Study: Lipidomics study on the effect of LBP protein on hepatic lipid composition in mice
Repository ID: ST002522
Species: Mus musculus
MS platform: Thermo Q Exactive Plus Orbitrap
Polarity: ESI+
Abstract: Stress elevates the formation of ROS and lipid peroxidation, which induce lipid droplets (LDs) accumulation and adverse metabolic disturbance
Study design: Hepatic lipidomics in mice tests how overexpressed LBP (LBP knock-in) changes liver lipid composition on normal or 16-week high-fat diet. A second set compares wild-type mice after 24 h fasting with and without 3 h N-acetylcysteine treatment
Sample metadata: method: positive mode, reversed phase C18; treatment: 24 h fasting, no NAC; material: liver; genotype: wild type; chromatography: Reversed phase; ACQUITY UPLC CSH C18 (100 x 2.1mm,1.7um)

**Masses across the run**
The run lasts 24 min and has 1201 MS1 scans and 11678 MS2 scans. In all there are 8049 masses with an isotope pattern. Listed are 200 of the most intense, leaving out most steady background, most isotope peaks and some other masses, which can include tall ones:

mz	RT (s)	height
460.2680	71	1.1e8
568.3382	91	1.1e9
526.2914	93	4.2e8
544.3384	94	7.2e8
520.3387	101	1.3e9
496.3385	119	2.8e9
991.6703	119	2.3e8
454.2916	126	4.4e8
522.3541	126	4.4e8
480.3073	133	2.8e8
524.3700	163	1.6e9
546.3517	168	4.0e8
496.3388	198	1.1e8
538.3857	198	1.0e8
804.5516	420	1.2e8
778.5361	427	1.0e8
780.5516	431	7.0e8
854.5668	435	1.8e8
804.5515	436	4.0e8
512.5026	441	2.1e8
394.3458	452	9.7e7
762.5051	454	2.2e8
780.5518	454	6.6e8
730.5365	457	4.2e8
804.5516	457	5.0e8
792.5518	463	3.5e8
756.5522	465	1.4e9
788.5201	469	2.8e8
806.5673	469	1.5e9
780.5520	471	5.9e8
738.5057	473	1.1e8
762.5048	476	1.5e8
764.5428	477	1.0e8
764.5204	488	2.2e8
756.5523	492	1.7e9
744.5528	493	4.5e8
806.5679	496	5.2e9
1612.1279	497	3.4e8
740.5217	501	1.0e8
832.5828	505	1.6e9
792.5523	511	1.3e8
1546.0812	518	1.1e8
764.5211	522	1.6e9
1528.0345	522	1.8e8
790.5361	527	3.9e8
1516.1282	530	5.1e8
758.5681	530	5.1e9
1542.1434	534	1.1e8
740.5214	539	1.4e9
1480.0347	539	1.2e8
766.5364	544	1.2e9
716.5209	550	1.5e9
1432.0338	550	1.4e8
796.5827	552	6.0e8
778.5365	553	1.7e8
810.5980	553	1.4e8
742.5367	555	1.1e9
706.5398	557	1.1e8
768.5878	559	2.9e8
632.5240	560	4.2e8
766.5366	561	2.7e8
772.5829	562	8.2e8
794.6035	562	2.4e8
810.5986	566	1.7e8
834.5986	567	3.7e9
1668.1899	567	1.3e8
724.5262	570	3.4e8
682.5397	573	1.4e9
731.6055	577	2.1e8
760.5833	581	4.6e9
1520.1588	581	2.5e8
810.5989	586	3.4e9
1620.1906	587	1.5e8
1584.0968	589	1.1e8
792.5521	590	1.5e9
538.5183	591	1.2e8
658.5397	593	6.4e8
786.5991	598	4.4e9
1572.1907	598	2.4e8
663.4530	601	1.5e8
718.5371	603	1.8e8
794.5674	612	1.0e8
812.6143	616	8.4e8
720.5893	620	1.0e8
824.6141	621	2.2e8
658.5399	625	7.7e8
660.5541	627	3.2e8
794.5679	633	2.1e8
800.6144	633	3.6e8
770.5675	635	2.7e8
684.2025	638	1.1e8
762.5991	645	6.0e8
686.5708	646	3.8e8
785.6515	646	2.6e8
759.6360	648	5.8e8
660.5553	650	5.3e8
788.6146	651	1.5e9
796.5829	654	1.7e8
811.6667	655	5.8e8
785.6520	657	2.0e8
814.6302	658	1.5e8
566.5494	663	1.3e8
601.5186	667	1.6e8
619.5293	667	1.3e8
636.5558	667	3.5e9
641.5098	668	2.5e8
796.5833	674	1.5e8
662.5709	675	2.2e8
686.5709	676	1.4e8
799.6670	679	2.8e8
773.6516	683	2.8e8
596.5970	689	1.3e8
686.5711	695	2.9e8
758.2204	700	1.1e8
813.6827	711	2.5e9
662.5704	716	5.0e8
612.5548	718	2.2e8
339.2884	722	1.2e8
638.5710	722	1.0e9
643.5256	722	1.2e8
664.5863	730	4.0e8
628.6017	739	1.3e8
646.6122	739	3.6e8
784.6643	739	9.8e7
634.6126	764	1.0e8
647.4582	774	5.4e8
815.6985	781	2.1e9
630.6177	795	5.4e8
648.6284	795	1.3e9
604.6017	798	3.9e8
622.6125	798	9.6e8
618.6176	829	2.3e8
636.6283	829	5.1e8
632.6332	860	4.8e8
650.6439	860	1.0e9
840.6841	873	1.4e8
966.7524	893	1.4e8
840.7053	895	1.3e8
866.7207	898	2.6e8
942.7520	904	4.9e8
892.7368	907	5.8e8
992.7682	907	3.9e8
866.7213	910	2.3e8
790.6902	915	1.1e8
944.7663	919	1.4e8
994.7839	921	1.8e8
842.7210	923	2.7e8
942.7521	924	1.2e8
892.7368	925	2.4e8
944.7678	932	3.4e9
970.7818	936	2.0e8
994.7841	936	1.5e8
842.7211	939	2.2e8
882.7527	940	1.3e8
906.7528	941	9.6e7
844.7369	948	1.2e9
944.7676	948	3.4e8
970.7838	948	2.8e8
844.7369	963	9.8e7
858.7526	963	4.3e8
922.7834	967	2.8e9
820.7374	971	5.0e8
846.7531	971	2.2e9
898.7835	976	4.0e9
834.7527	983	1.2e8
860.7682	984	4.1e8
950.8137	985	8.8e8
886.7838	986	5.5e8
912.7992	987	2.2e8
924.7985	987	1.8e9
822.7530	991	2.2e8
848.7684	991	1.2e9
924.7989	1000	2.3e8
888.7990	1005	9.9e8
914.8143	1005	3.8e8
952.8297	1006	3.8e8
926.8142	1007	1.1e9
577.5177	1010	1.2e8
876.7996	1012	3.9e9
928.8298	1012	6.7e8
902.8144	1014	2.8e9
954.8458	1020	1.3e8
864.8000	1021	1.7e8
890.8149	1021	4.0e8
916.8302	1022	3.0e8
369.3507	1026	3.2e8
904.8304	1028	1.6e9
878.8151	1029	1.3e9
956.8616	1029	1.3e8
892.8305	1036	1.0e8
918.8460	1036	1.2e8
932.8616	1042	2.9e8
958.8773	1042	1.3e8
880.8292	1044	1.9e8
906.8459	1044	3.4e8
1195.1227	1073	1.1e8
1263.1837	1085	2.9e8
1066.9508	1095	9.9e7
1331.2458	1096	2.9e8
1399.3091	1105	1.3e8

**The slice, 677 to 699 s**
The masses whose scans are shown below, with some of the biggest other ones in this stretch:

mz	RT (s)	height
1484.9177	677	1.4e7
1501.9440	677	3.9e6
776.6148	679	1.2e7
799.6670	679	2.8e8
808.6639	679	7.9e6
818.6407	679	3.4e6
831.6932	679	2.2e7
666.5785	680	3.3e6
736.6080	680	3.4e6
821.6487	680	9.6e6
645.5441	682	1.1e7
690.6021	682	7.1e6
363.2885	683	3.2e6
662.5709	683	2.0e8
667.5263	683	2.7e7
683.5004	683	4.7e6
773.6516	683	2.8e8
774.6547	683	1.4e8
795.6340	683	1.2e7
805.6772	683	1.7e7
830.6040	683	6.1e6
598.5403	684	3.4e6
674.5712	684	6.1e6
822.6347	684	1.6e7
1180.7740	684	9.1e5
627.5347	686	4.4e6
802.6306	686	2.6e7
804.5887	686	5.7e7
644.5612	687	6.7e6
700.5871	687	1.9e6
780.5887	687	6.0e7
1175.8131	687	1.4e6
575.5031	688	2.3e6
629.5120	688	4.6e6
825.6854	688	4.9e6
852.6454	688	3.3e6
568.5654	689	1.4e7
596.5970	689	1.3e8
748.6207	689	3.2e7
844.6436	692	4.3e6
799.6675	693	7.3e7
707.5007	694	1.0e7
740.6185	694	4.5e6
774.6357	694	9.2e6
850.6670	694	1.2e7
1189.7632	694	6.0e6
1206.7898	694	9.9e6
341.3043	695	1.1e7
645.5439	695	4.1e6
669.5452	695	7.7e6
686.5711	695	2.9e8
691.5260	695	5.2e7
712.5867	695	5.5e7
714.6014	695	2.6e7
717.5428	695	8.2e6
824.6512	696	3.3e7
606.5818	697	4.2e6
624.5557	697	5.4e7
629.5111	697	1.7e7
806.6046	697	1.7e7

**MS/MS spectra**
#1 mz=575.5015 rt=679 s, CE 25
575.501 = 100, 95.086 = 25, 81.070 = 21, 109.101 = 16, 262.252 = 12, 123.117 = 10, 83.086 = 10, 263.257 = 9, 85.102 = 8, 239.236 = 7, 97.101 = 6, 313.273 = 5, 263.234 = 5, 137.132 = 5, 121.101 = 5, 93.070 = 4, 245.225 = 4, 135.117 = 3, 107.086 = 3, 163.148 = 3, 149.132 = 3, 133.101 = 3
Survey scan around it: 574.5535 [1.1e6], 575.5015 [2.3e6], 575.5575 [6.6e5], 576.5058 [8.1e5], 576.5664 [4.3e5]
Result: C37H67O4+; most likely C37H68O5 as [M+H-H2O]+. No structure assigned. Likely class: Glycerolipids.
Peak assignments: 575.501 C37H67O4+ (precursor) | 313.273 C19H37O3+ | 163.148 C12H19+ | 149.132 C11H17+ | 137.132 C10H17+ | 135.117 C10H15+ | 133.101 C10H13+ | 123.117 C9H15+ | 121.101 C9H13+ | 109.101 C8H13+ | 107.086 C8H11+ | 97.101 C7H13+ | 95.086 C7H11+ | 93.070 C7H9+ | 85.102 C6H13+ | 83.086 C6H11+ | 81.070 C6H9+

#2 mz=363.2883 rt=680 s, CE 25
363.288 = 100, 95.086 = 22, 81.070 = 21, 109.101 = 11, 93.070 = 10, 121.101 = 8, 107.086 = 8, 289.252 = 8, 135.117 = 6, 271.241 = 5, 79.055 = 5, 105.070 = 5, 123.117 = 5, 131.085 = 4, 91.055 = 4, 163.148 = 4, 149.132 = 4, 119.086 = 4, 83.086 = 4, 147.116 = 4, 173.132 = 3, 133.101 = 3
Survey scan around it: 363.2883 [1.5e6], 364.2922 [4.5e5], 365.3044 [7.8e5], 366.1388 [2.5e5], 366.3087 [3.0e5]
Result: Ion formula C23H39O3+; adduct and structure open. Likely class: Glycerolipids.
Peak assignments: 363.288 C23H39O3+ (precursor) | 289.252 C20H33O+ | 271.241 C20H31+ | 163.148 C12H19+ | 149.132 C11H17+ | 147.116 C11H15+ | 135.117 C10H15+ | 133.101 C10H13+ | 131.085 C10H11+ | 123.117 C9H15+ | 121.101 C9H13+ | 119.086 C9H11+ | 109.101 C8H13+ | 107.086 C8H11+ | 105.070 C8H9+ | 95.086 C7H11+ | 93.070 C7H9+ | 91.055 C7H7+ | 83.086 C6H11+ | 81.070 C6H9+ | 79.055 C6H7+

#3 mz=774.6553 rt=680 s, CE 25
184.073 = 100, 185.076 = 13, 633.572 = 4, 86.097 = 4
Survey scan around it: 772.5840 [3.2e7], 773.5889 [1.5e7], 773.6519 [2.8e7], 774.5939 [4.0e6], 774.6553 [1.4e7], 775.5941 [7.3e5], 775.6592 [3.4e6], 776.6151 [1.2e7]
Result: Lipid SM 39:1;O2 (C44H89N2O6P, [M+H]+); chains and positions are not fixed. What was isolated is the M+1 isotope of that ion.

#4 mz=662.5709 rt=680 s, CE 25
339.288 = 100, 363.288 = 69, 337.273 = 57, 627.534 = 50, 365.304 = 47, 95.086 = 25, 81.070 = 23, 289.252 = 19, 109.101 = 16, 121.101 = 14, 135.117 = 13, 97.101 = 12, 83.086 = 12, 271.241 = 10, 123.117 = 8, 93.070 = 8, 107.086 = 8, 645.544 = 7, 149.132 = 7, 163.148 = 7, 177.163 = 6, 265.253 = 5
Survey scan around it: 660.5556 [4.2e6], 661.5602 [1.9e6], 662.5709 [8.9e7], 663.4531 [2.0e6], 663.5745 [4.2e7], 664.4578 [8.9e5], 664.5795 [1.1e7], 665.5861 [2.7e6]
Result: DG 38:4, C41H72O5, [M+NH4]+; diacylglycerol by its class-specific fragments.
Peak assignments: 645.544 C41H73O5+ | 627.534 C41H71O4+ | 365.304 C23H41O3+ | 363.288 C23H39O3+ | 337.273 C21H37O3+ | 271.241 C20H31+ | 265.253 C18H33O+ | 177.163 C13H21+ | 163.148 C12H19+ | 149.132 C11H17+ | 135.117 C10H15+ | 123.117 C9H15+ | 121.101 C9H13+ | 109.101 C8H13+ | 107.086 C8H11+ | 97.101 C7H13+ | 95.086 C7H11+ | 93.070 C7H9+ | 83.086 C6H11+ | 81.070 C6H9+

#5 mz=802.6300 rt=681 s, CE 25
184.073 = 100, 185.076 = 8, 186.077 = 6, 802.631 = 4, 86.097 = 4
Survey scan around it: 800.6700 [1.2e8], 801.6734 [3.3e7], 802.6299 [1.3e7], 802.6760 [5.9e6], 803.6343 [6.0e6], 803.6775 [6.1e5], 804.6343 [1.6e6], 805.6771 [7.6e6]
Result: PC 37:1, C45H88NO8P, [M+H]+; phosphatidylcholine by its class-specific fragments.
Peak assignments: 802.631 C45H89NO8P+ (precursor) | 186.077 C8H12NO4+ | 184.073 C5H15NO4P+

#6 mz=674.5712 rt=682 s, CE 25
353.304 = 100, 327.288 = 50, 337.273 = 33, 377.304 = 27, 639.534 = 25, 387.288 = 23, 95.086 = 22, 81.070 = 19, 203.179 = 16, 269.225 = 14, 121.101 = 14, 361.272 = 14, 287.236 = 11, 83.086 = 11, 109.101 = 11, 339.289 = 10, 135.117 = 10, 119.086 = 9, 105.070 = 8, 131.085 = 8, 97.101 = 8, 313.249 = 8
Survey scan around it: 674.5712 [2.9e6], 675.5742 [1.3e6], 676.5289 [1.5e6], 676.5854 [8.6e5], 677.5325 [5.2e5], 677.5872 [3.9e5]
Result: diacylglycerol; DG 39:5; C42H72O5; [M+NH4]+.
Peak assignments: 639.534 C42H71O4+ | 387.288 C25H39O3+ | 377.304 C24H41O3+ | 353.304 C22H41O3+ | 339.289 C21H39O3+ | 287.236 C20H31O+ | 203.179 C15H23+ | 135.117 C10H15+ | 131.085 C10H11+ | 121.101 C9H13+ | 119.086 C9H11+ | 109.101 C8H13+ | 105.070 C8H9+ | 97.101 C7H13+ | 95.086 C7H11+ | 83.086 C6H11+ | 81.070 C6H9+

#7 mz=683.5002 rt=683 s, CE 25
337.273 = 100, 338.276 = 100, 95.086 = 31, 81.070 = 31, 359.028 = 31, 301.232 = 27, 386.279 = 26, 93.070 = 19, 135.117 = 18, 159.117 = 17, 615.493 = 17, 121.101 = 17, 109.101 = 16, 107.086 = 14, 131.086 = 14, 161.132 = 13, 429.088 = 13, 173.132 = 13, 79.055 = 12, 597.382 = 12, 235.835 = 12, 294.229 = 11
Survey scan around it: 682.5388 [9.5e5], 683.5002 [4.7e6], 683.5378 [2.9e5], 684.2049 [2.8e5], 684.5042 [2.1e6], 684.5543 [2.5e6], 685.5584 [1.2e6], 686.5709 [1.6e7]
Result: Comes out with scan 4, and the two masses fit one molecule, C41H72O5, as [M+NH4]+ there and [M+K]+ here. From this scan alone: Tentatively the lipid PA O-36:4 (C39H71O7P, [M+H]+). This scan alone may not settle the call.
Peak assignments: 337.273 C21H37O3+ | 161.132 C12H17+ | 159.117 C12H15+ | 135.117 C10H15+ | 131.086 C10H11+ | 121.101 C9H13+ | 109.101 C8H13+ | 107.086 C8H11+ | 95.086 C7H11+ | 93.070 C7H9+ | 81.070 C6H9+ | 79.055 C6H7+

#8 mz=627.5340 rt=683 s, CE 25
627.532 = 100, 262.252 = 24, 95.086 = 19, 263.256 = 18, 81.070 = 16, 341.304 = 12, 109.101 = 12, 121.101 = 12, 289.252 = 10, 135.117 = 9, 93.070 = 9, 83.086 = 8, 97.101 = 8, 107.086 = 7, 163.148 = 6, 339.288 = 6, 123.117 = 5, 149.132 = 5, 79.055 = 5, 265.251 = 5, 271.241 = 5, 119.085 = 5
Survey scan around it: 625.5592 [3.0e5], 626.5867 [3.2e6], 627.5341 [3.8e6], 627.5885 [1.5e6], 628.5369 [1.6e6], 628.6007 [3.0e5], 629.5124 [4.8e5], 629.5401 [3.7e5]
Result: Small ions: 163.148 C12H19+, 149.132 C11H17+, 135.117 C10H15+, 123.117 C9H15+, 121.101 C9H13+, 119.085 C9H11+, 109.101 C8H13+, 107.086 C8H11+, 97.101 C7H13+, 95.086 C7H11+, 93.070 C7H9+, 83.086 C6H11+, 81.070 C6H9+, 79.055 C6H7+.

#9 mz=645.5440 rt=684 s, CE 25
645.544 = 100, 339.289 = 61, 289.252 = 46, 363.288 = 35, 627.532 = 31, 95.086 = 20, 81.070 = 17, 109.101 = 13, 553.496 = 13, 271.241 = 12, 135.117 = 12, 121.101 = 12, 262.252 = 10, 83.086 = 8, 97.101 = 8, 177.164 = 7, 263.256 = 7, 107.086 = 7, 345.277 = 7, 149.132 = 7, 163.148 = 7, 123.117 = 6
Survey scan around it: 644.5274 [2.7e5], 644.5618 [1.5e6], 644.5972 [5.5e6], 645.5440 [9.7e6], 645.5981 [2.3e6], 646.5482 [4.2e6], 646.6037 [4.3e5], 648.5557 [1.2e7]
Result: Comes out with scan 4, and the two masses fit one molecule, C41H72O5, as [M+NH4]+ there and [M+H]+ here. The ion is then C41H73O5+.
Peak assignments: 645.544 C41H73O5+ (precursor) | 553.496 C38H65O2+ | 363.288 C23H39O3+ | 339.289 C21H39O3+ | 289.252 C20H33O+ | 177.164 C13H21+ | 163.148 C12H19+ | 149.132 C11H17+ | 135.117 C10H15+ | 123.117 C9H15+ | 121.101 C9H13+ | 109.101 C8H13+ | 107.086 C8H11+ | 97.101 C7H13+ | 95.086 C7H11+ | 83.086 C6H11+ | 81.070 C6H9+

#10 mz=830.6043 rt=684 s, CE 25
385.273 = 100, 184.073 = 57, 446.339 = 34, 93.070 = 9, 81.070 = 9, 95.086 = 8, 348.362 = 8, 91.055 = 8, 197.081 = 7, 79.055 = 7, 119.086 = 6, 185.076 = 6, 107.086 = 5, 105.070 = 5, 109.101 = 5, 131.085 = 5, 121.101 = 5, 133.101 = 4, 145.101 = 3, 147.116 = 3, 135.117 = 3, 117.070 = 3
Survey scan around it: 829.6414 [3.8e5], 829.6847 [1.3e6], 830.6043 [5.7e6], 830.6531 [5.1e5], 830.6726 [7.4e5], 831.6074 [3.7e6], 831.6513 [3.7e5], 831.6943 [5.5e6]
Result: Ion formula C49H85NO7P+; adduct and structure open. Likely class: Glycerophospholipids.
Peak assignments: 446.339 C24H49NO4P+ | 348.362 C24H46N+ | 197.081 C10H13O4+ | 184.073 C5H15NO4P+ | 133.101 C10H13+ | 131.085 C10H11+ | 121.101 C9H13+ | 119.086 C9H11+ | 109.101 C8H13+ | 107.086 C8H11+ | 105.070 C8H9+ | 95.086 C7H11+ | 93.070 C7H9+ | 91.055 C7H7+ | 81.070 C6H9+ | 79.055 C6H7+

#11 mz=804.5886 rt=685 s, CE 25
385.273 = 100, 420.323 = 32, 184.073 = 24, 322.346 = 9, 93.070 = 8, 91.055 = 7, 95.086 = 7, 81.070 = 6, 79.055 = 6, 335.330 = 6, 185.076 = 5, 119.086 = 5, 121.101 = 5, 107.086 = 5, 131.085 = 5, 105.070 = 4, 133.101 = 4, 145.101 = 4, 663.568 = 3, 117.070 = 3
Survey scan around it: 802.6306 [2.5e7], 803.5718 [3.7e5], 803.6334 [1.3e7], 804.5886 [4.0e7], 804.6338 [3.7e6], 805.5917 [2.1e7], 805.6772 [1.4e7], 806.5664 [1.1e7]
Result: [M+H]+ of C47H82NO7P. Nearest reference: PE O-42:7; the fit is partial.
Peak assignments: 420.323 C22H47NO4P+ | 322.346 C22H44N+ | 184.073 C5H15NO4P+ | 145.101 C11H13+ | 133.101 C10H13+ | 131.085 C10H11+ | 121.101 C9H13+ | 119.086 C9H11+ | 117.070 C9H9+ | 107.086 C8H11+ | 105.070 C8H9+ | 95.086 C7H11+ | 93.070 C7H9+ | 91.055 C7H7+

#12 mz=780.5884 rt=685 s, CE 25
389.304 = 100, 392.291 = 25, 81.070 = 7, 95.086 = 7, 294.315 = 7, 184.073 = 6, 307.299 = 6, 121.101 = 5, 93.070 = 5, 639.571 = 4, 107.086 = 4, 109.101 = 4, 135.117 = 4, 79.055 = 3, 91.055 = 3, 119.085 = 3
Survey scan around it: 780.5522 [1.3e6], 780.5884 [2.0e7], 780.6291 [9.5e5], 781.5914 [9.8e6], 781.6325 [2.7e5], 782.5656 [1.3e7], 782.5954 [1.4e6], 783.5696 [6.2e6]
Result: Ion formula C45H83NO7P+; adduct and structure open. Likely class: Glycerophospholipids.
Peak assignments: 392.291 C24H40O4+• | 389.304 C25H41O3+ | 307.299 C21H39O+ | 294.315 C20H40N+ | 184.073 C5H15NO4P+ | 121.101 C9H13+ | 95.086 C7H11+ | 93.070 C7H9+ | 81.070 C6H9+

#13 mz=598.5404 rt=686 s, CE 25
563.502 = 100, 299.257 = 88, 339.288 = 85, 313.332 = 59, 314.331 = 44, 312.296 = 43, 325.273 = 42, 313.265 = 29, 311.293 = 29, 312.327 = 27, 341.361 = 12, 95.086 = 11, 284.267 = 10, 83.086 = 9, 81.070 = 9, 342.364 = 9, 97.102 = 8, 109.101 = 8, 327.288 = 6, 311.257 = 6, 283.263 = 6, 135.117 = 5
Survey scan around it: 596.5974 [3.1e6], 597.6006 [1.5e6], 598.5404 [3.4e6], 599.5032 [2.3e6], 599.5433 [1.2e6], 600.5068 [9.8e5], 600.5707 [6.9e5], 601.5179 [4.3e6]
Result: Ion formula C36H72NO5+; adduct and structure open. Likely class: Glycerolipids.
Peak assignments: 563.502 C36H67O4+ | 339.288 C21H39O3+ | 325.273 C20H37O3+ | 312.327 C20H42NO+ | 299.257 C18H35O3+ | 283.263 C18H35O2+ | 135.117 C10H15+ | 109.101 C8H13+ | 97.102 C7H13+ | 95.086 C7H11+ | 83.086 C6H11+ | 81.070 C6H9+

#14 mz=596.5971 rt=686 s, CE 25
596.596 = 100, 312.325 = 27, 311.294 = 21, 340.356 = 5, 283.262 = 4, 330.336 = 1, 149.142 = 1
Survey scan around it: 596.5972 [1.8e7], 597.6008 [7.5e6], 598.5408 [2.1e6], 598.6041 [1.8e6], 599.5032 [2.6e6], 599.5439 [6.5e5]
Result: Ion formula C38H78NO3+; adduct and structure open.

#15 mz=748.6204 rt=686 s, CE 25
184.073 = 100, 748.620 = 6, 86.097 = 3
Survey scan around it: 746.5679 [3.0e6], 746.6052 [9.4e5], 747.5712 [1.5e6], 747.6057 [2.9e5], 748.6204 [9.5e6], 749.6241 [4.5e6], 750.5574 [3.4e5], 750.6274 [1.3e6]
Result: C42H87NO7P+; most likely C42H86NO7P as [M+H]+. No structure assigned. Likely class: Glycerophospholipids.
Peak assignments: 748.620 C42H87NO7P+ (precursor) | 184.073 C5H15NO4P+

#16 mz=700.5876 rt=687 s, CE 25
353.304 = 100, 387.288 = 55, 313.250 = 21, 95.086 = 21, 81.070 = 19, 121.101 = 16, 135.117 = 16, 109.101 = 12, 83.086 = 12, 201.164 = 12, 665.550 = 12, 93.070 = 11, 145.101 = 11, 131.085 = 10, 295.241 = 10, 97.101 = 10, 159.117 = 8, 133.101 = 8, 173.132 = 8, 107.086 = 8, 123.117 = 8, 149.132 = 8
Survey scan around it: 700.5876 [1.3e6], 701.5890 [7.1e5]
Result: [M+NH4]+ of DG 19:1_22:5, C44H74O5 (rule-based lipid annotation). Chain lengths come from the fragments; sn-positions and double-bond positions are open.
Peak assignments: 665.550 C44H73O4+ | 387.288 C25H39O3+ | 353.304 C22H41O3+ | 295.241 C22H31+ | 201.164 C15H21+ | 173.132 C13H17+ | 159.117 C12H15+ | 149.132 C11H17+ | 145.101 C11H13+ | 135.117 C10H15+ | 133.101 C10H13+ | 131.085 C10H11+ | 123.117 C9H15+ | 121.101 C9H13+ | 109.101 C8H13+ | 107.086 C8H11+ | 97.101 C7H13+ | 95.086 C7H11+ | 93.070 C7H9+ | 83.086 C6H11+ | 81.070 C6H9+

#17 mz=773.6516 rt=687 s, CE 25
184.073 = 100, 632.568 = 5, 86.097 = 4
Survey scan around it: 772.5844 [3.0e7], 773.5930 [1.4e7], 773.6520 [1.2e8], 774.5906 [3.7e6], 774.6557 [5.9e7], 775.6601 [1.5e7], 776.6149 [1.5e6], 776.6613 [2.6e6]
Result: Lipid SM 39:1;O2 (C44H89N2O6P, [M+H]+); chains and positions are not fixed.
Peak assignments: 184.073 C5H15NO4P+ | 86.097 C5H12N+

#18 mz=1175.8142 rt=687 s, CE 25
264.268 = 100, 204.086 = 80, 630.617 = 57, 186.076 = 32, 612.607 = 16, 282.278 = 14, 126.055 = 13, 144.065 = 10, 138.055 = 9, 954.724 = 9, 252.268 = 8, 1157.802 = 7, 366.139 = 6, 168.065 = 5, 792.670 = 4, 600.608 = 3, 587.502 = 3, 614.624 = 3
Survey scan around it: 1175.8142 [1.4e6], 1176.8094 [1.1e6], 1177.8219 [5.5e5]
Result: Tentatively GA2 d18:1/24:1, CCCCCCCCC=CCCCCCCCCCCCCCC(=O)NC(COC1OC(CO)C(OC2OC(CO)C(OC3OC(CO)C(O)C(O)C3NC(C)=O)C(O)C2O)C(O)C1O)C(O)C=CCCCCCCCCCCCCC or a related isomer (C62H114N2O18, [M+H]+). Likely class: Sphingolipids.
Peak assignments: 1157.802 C62H113N2O17+ | 954.724 C54H100NO12+ | 366.139 C14H24NO10+ | 264.268 C18H34N+ | 204.086 C8H14NO5+ | 186.076 C8H12NO4+ | 168.065 C8H10NO3+ | 144.065 C6H10NO3+ | 138.055 C7H8NO2+ | 126.055 C6H8NO2+
Possible structures for C62H114N2O18 [M+H]+ (probability): GA2 d18:1/24:1, CCCCCCCCC=CCCCCCCCCCCCCCC(=O)NC(COC1OC(CO)C(OC2OC(CO)C(OC3OC(CO)C(O)C(O)C3NC(C)=O)C(O)C2O)C(O)C1O)C(O)C=CCCCCCCCCCCCCC: 11% | CCCCCCCCC=CCCCCCCCCCCCCCC(=O)NC(COC1OC(CO)C(OC2OC(CO)C(O)C(OC3OC(CO)C(O)C(O)C3NC(C)=O)C2O)C(O)C1O)C(O)C=CCCCCCCCCCCCCC: 9% | none of these: 80%

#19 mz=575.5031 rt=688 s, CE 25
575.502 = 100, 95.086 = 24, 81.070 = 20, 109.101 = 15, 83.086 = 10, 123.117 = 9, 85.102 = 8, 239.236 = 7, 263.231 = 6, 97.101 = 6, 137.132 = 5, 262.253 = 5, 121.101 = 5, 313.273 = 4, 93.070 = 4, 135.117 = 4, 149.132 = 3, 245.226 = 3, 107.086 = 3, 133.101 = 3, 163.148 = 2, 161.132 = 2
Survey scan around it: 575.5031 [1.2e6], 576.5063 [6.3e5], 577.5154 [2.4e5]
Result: C37H67O4+; most likely C37H68O5 as [M+H-H2O]+. No structure assigned. This scan alone may not settle the call.
Peak assignments: 575.502 C37H67O4+ (precursor) | 313.273 C19H37O3+ | 245.226 C18H29+ | 239.236 C16H31O+ | 163.148 C12H19+ | 161.132 C12H17+ | 149.132 C11H17+ | 137.132 C10H17+ | 135.117 C10H15+ | 133.101 C10H13+ | 123.117 C9H15+ | 121.101 C9H13+ | 109.101 C8H13+ | 107.086 C8H11+ | 97.101 C7H13+ | 95.086 C7H11+ | 93.070 C7H9+ | 85.102 C6H13+ | 83.086 C6H11+ | 81.070 C6H9+

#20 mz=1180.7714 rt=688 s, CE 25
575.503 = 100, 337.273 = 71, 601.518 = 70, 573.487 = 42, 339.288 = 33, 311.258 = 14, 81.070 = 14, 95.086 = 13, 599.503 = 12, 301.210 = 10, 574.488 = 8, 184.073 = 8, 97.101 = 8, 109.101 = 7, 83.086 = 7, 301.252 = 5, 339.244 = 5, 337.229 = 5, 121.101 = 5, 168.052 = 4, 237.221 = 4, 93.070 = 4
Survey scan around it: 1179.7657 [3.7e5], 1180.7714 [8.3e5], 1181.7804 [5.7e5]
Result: Ion formula C62H111NNaO18+; adduct and structure open. This ion alone may not settle the call. Much of the strong signal is not assigned to this ion.

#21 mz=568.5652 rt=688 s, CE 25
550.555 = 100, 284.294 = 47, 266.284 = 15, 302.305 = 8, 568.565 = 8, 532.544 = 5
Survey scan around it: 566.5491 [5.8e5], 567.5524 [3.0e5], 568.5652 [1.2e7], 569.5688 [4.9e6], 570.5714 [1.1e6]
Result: Lipid Cer 36:0;O2 (C36H73NO3, [M+H]+), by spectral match.
Peak assignments: 568.565 C36H74NO3+ (precursor) | 550.555 C36H72NO2+ | 302.305 C18H40NO2+ | 284.294 C18H38NO+ | 266.284 C18H36N+

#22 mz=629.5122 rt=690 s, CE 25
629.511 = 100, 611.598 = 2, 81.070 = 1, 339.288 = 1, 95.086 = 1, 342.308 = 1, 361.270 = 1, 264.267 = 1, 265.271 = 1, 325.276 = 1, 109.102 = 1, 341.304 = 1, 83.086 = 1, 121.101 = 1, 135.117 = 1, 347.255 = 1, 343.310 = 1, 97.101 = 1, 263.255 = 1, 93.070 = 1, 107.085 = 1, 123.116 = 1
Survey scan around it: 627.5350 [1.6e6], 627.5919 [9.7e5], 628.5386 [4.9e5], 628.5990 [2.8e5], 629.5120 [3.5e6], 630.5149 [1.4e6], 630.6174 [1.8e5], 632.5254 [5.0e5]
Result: Best ion formula, uncertain: C38H70NaO5+. This ion alone may not settle the call.
Peak assignments: 629.511 C38H70NaO5+ (precursor) | 347.255 C20H36NaO3+ | 339.288 C19H40NaO3+ | 135.117 C10H15+ | 123.116 C9H15+ | 121.101 C9H13+ | 109.102 C8H13+ | 107.085 C8H11+ | 97.101 C7H13+ | 95.086 C7H11+ | 93.070 C7H9+ | 83.086 C6H11+ | 81.070 C6H9+

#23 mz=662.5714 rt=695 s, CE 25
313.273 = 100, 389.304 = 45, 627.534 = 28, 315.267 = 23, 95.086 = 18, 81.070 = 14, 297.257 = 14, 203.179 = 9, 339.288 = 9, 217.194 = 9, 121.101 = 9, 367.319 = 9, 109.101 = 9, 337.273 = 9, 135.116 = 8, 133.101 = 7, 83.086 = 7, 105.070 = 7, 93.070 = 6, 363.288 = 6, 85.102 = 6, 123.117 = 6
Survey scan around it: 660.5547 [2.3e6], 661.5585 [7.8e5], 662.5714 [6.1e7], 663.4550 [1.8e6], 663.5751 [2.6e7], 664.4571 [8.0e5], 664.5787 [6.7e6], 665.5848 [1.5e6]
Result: Fragments are those of a diacylglycerol. Mass fits DG 16:0_22:4, C41H72O5, as [M+NH4]+. Chain lengths come from the fragments; sn-positions and double-bond positions are open.
Peak assignments: 627.534 C41H71O4+ | 389.304 C25H41O3+ | 313.273 C19H37O3+ | 203.179 C15H23+ | 135.116 C10H15+ | 133.101 C10H13+ | 123.117 C9H15+ | 121.101 C9H13+ | 109.101 C8H13+ | 105.070 C8H9+ | 95.086 C7H11+ | 93.070 C7H9+ | 85.102 C6H13+ | 83.086 C6H11+ | 81.070 C6H9+

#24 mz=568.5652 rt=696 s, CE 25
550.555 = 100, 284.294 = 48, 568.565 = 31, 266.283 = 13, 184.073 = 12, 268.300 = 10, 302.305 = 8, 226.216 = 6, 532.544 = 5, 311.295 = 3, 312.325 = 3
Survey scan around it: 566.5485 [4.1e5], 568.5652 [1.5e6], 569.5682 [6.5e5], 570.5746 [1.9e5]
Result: Cer 36:0;O2, C36H73NO3, [M+H]+ (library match). Only the total of carbons and double bonds is known. Belongs to ceramide.
Peak assignments: 568.565 C36H74NO3+ (precursor) | 550.555 C36H72NO2+ | 532.544 C36H70NO+ | 302.305 C18H40NO2+ | 284.294 C18H38NO+

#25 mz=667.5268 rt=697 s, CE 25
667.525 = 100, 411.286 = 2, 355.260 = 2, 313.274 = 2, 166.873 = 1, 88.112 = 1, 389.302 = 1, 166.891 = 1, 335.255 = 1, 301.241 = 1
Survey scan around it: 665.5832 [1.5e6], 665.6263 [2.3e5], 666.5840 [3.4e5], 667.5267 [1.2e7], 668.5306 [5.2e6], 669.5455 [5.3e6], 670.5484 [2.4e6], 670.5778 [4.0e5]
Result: This mass peaks at the same time as that of scan 4, and the two masses fit one molecule, C41H72O5, as [M+NH4]+ there and [M+Na]+ here. So this ion is probably C41H72NaO5+.
Peak assignments: 667.525 C41H72NaO5+ (precursor) | 411.286 C25H40NaO3+ | 389.302 C23H42NaO3+ | 355.260 C22H36NaO2+ | 313.274 C19H37O3+

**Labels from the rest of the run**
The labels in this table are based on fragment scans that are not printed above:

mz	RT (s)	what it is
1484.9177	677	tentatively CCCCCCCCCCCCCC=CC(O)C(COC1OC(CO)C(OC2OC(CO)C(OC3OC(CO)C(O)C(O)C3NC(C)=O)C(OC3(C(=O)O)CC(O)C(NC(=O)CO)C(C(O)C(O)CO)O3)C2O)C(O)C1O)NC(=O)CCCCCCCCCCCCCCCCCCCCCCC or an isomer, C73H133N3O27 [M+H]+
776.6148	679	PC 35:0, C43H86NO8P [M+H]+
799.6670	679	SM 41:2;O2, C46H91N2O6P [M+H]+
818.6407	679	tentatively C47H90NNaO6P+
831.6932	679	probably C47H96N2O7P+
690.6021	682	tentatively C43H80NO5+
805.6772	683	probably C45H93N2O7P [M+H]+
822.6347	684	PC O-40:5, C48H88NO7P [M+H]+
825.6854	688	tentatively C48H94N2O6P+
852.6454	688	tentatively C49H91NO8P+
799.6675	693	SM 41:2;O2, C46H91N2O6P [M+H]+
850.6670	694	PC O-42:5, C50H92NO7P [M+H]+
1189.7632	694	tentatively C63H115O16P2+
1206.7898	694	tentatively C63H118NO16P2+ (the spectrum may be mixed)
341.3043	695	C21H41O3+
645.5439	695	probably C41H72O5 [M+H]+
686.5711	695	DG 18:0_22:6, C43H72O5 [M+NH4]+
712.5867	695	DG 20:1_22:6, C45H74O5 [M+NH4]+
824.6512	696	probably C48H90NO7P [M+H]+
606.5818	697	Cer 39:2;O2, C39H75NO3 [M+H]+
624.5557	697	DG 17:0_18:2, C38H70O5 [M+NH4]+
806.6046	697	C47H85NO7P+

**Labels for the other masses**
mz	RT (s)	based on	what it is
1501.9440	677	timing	probably [M+NH4]+ of the molecule that gives 1484.9177 (C73H133N3O27)
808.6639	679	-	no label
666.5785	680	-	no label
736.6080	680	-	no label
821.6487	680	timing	probably [M+Na]+ of the molecule that gives 799.6670 (SM 41:2;O2)
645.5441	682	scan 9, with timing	probably [M+H]+ of the molecule that gives 662.5709 (DG 38:4)
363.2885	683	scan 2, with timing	C23H39O3+, probably an in-source fragment of the molecule that gives 662.5709 (DG 38:4)
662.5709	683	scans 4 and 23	DG 38:4, C41H72O5 [M+NH4]+
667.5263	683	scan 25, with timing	probably [M+Na]+ of the molecule that gives 662.5709 (DG 38:4)
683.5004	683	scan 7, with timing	tentatively PA O-36:4, C39H71O7P [M+H]+, though it may just be [M+K]+ of the molecule that gives 662.5709 (DG 38:4)
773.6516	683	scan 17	SM 39:1;O2, C44H89N2O6P [M+H]+
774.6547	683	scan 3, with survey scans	probably an isotope peak of 773.6516
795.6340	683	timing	probably [M+Na]+ of the molecule that gives 773.6516 (SM 39:1;O2)
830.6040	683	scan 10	C49H85NO7P+
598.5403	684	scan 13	C36H72NO5+
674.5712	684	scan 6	DG 39:5, C42H72O5 [M+NH4]+
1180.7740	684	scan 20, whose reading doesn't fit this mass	no label
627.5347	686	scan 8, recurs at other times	no label (perhaps background, or a peak's tail)
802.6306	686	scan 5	PC 37:1, C45H88NO8P [M+H]+
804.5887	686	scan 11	tentatively PE O-42:7 or an isomer, C47H82NO7P [M+H]+
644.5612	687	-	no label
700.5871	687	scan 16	DG 19:1_22:5, C44H74O5 [M+NH4]+
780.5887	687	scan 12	C45H83NO7P+
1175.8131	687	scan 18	tentatively GA2 d18:1/24:1 or an isomer, C62H114N2O18 [M+H]+
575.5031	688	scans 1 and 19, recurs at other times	probably C37H68O5 [M+H-H2O]+ (perhaps background, or a peak's tail)
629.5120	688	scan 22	tentatively C38H70NaO5+
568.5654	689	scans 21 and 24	putatively Cer 36:0;O2, C36H73NO3 [M+H]+
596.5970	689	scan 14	probably C38H78NO3+
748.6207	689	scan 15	probably C42H86NO7P [M+H]+
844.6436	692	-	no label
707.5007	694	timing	probably [M+K]+ of the molecule that gives 686.5711 (DG 18:0_22:6)
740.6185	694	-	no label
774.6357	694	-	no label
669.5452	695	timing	probably [M+H]+ of the molecule that gives 686.5711 (DG 18:0_22:6)
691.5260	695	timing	probably [M+Na]+ of the molecule that gives 686.5711 (DG 18:0_22:6)
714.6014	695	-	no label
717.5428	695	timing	probably [M+Na]+ of the molecule that gives 712.5867 (DG 20:1_22:6)
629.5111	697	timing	probably [M+Na]+ of the molecule that gives 624.5557 (DG 17:0_18:2)

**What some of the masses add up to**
- At 677 s, 2 masses probably come from one molecule, tentatively CCCCCCCCCCCCCC=CC(O)C(COC1OC(CO)C(OC2OC(CO)C(OC3OC(CO)C(O)C(O)C3NC(C)=O)C(OC3(C(=O)O)CC(O)C(NC(=O)CO)C(C(O)C(O)CO)O3)C2O)C(O)C1O)NC(=O)CCCCCCCCCCCCCCCCCCCCCCC or an isomer (C73H133N3O27): 1484.9177 [M+H]+ and 1501.9440 [M+NH4]+.
- At 679 s, 2 masses probably come from one molecule, SM 41:2;O2 (C46H91N2O6P): 799.6670 [M+H]+ and 821.6487 [M+Na]+.
- At 683 s, 2 masses probably come from one molecule, SM 39:1;O2 (C44H89N2O6P): 773.6516 [M+H]+ and 795.6340 [M+Na]+.
- At 683 s, 4 masses probably come from one molecule, DG 38:4 (C41H72O5): 662.5709 [M+NH4]+, 645.5441 [M+H]+, 667.5263 [M+Na]+ and 363.2885 fragment.
- At 695 s, 4 masses probably come from one molecule, DG 18:0_22:6 (C43H72O5): 686.5711 [M+NH4]+, 669.5452 [M+H]+, 691.5260 [M+Na]+ and 707.5007 [M+K]+.
- At 695 s, 2 masses probably come from one molecule, DG 20:1_22:6 (C45H74O5): 712.5867 [M+NH4]+ and 717.5428 [M+Na]+.
- At 697 s, 2 masses probably come from one molecule, DG 17:0_18:2 (C38H70O5): 624.5557 [M+NH4]+ and 629.5111 [M+Na]+.